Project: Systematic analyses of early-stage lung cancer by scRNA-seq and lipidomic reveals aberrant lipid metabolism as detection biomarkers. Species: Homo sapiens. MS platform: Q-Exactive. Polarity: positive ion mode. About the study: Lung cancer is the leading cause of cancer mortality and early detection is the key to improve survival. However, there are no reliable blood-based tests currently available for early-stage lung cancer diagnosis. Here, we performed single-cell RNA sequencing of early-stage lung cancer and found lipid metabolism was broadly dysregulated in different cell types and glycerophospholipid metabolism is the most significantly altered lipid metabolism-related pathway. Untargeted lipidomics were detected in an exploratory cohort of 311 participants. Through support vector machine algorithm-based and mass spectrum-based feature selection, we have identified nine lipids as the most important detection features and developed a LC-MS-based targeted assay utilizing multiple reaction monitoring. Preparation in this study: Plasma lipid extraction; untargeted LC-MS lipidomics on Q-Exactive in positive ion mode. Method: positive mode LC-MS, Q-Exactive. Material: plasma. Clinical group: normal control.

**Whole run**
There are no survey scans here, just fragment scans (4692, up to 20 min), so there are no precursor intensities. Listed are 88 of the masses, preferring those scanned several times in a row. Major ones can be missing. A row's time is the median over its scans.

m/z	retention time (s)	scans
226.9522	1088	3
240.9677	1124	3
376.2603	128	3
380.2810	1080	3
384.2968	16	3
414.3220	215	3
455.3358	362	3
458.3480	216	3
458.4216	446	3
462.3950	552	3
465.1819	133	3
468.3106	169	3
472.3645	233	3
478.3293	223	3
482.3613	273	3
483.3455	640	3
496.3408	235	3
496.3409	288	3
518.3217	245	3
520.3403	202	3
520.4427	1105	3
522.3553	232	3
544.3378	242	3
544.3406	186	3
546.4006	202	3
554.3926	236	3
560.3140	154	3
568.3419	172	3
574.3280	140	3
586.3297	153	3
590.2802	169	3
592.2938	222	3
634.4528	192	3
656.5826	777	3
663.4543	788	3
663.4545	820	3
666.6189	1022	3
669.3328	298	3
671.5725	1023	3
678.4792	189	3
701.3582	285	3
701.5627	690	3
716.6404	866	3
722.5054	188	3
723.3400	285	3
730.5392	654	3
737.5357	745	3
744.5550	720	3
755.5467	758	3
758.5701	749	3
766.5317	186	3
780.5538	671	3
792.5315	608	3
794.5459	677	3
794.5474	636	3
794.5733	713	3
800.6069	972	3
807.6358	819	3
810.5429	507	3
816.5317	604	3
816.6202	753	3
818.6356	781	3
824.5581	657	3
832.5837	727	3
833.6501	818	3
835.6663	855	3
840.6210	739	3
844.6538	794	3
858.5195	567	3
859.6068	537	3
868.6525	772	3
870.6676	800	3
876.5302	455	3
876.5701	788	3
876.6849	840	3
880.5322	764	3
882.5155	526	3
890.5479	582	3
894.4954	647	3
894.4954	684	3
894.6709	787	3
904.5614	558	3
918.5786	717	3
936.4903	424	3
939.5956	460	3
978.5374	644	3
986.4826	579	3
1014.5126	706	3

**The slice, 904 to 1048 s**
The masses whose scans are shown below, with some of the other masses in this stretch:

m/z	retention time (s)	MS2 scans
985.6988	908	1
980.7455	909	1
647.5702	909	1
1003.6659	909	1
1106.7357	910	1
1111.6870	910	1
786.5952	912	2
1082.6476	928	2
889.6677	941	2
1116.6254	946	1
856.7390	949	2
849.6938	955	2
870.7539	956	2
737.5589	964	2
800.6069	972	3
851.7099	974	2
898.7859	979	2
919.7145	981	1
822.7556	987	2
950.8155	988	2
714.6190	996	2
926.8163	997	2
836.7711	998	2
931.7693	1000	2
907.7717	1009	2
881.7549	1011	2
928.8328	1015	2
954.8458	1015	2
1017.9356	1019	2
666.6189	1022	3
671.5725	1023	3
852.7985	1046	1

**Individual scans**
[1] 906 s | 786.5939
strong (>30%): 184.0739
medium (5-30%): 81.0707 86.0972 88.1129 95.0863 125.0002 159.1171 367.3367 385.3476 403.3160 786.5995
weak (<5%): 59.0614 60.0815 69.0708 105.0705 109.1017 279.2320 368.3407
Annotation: By mass alone: 95.0863 C7H11+, 88.1129 C5H14N+, 86.0972 C5H12N+, 81.0707 C6H9+.

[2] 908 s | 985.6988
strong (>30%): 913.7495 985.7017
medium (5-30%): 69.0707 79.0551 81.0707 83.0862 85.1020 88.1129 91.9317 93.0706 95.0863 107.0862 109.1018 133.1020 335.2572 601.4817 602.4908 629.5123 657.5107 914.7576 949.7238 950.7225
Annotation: Precursor loses HCl to 949.7238. By mass alone: 133.1020 C10H13+, 109.1018 C8H13+, 107.0862 C8H11+, 95.0863 C7H11+, 93.0706 C7H9+, 88.1129 C5H14N+, 85.1020 C6H13+, 83.0862 C6H11+, 81.0707 C6H9+, 79.0551 C6H7+, 69.0707 C5H9+.

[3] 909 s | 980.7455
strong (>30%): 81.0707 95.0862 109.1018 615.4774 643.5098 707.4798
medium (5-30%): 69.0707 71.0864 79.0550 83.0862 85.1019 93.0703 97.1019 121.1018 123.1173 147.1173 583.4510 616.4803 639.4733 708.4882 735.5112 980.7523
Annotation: By mass alone: 147.1173 C11H15+, 123.1173 C9H15+, 121.1018 C9H13+, 109.1018 C8H13+, 97.1019 C7H13+, 95.0862 C7H11+, 93.0703 C7H9+, 85.1019 C6H13+, 83.0862 C6H11+, 81.0707 C6H9+, 79.0550 C6H7+, 71.0864 C5H11+, 69.0707 C5H9+.

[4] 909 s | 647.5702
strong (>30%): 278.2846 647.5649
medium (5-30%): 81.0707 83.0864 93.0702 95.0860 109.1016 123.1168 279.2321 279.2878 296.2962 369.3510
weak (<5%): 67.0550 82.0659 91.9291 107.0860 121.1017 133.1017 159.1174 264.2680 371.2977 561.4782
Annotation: By mass alone: 159.1174 C12H15+, 133.1017 C10H13+, 121.1017 C9H13+, 109.1016 C8H13+, 107.0860 C8H11+, 95.0860 C7H11+, 93.0702 C7H9+, 83.0864 C6H11+, 82.0659 C5H8N+, 81.0707 C6H9+, 67.0550 C5H7+.

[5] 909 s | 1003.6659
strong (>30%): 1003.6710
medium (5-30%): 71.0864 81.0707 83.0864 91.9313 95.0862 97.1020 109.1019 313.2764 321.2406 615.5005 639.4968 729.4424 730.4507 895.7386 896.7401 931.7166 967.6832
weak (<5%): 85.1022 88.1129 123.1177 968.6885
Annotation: By mass alone: 123.1177 C9H15+, 109.1019 C8H13+, 97.1020 C7H13+, 95.0862 C7H11+, 88.1129 C5H14N+, 85.1022 C6H13+, 83.0864 C6H11+, 81.0707 C6H9+, 71.0864 C5H11+.

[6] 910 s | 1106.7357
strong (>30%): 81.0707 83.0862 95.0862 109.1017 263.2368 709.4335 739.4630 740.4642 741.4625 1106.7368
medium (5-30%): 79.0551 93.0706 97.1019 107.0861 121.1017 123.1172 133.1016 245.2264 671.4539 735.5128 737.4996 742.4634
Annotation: By mass alone: 133.1016 C10H13+, 123.1172 C9H15+, 121.1017 C9H13+, 109.1017 C8H13+, 107.0861 C8H11+, 97.1019 C7H13+, 95.0862 C7H11+, 93.0706 C7H9+, 83.0862 C6H11+, 81.0707 C6H9+, 79.0551 C6H7+.

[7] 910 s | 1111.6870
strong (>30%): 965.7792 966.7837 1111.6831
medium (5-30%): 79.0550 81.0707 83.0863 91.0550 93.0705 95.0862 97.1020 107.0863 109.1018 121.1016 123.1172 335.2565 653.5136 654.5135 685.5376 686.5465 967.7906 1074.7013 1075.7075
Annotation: By mass alone: 123.1172 C9H15+, 121.1016 C9H13+, 109.1018 C8H13+, 107.0863 C8H11+, 97.1020 C7H13+, 95.0862 C7H11+, 93.0705 C7H9+, 91.0550 C7H7+, 83.0863 C6H11+, 81.0707 C6H9+, 79.0550 C6H7+. Commonly read as 91.0550 (benzyl or tropylium), though other structures fit.

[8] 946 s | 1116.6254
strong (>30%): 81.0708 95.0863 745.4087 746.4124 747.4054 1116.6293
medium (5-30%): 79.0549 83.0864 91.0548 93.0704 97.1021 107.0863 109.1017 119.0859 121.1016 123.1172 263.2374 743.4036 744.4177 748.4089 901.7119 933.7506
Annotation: By mass alone: 123.1172 C9H15+, 121.1016 C9H13+, 119.0859 C9H11+, 109.1017 C8H13+, 107.0863 C8H11+, 97.1021 C7H13+, 95.0863 C7H11+, 93.0704 C7H9+, 91.0548 C7H7+, 83.0864 C6H11+, 81.0708 C6H9+, 79.0549 C6H7+.

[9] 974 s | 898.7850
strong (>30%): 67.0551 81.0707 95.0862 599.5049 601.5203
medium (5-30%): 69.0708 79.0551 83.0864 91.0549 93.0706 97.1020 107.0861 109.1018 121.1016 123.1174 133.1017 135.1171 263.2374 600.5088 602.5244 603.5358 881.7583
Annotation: [M+NH4]+ of TG 54:5, C57H100O6 (rule-based lipid annotation).
Fragment ions:
  67.0551: C5H7+
  69.0708: C5H9+
  79.0551: C6H7+
  81.0707: C6H9+
  83.0864: C6H11+
  91.0549: C7H7+
  93.0706: C7H9+
  95.0862: C7H11+
  97.1020: C7H13+
  107.0861: C8H11+
  109.1018: C8H13+
  121.1016: C9H13+
  123.1174: C9H15+
  133.1017: C10H13+
  135.1171: C10H15+
  263.2374: C18H31O+
  599.5049: C39H67O4+
  601.5203: C39H69O4+
  603.5358: C39H71O4+
  881.7583: C57H101O6+ (NH3 lost)

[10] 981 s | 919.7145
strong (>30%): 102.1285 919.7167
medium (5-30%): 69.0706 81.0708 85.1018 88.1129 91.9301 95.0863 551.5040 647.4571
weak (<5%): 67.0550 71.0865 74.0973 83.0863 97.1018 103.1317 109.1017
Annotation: Elutes with scan 9, and together they fit one molecule, C57H100O6, as [M+NH4]+ there and [M+K]+ here. The ion is then C57H100KO6+.

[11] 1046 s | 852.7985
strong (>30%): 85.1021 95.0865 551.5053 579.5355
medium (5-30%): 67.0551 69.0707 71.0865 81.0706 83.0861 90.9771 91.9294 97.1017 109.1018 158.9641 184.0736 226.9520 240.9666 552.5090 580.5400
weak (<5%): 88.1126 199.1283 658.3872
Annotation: [M+NH4]+ of TG 50:0, C53H102O6 (rule-based lipid annotation). Sum composition; the individual chains are not resolved.
Fragment ions:
  67.0551: C5H7+
  69.0707: C5H9+
  71.0865: C5H11+
  81.0706: C6H9+
  83.0861: C6H11+
  85.1021: C6H13+
  88.1126: C5H14N+
  95.0865: C7H11+
  97.1017: C7H13+
  109.1018: C8H13+
  551.5053: C35H67O4+
  579.5355: C37H71O4+

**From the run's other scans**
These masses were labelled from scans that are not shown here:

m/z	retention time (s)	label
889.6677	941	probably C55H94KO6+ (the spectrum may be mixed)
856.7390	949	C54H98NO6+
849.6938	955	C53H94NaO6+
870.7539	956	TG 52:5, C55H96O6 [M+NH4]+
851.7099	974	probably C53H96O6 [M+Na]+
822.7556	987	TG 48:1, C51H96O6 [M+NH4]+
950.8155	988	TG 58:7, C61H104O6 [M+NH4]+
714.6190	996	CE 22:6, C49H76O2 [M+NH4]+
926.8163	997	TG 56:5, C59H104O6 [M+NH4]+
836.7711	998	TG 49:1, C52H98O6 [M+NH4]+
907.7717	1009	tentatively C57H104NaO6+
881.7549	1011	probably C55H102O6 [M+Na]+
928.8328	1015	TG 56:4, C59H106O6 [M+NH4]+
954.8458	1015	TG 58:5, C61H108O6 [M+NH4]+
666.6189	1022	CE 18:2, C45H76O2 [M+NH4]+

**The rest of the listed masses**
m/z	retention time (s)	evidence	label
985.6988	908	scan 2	unassigned
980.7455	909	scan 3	unassigned
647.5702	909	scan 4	unassigned
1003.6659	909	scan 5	unassigned
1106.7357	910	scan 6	unassigned
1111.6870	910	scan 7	unassigned
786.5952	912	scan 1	unassigned
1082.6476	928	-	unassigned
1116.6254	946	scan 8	unassigned
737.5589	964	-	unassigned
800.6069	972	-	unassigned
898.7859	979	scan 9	TG 54:5, C57H100O6 [M+NH4]+
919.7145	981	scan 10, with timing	probably [M+K]+ of the molecule that gives 898.7859 (TG 54:5)
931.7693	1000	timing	probably [M+Na]+ of the molecule that gives 926.8163 (TG 56:5)
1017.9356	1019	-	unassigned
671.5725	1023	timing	probably [M+Na]+ of the molecule that gives 666.6189 (CE 18:2)
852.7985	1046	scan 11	TG 50:0, C53H102O6 [M+NH4]+

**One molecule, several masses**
- At 979 s, 2 masses probably come from one molecule, TG 54:5 (C57H100O6): 898.7859 [M+NH4]+ and 919.7145 [M+K]+.
- At 997 s, 2 masses probably come from one molecule, TG 56:5 (C59H104O6): 926.8163 [M+NH4]+ and 931.7693 [M+Na]+.
- At 1022 s, 2 masses probably come from one molecule, CE 18:2 (C45H76O2): 666.6189 [M+NH4]+ and 671.5725 [M+Na]+.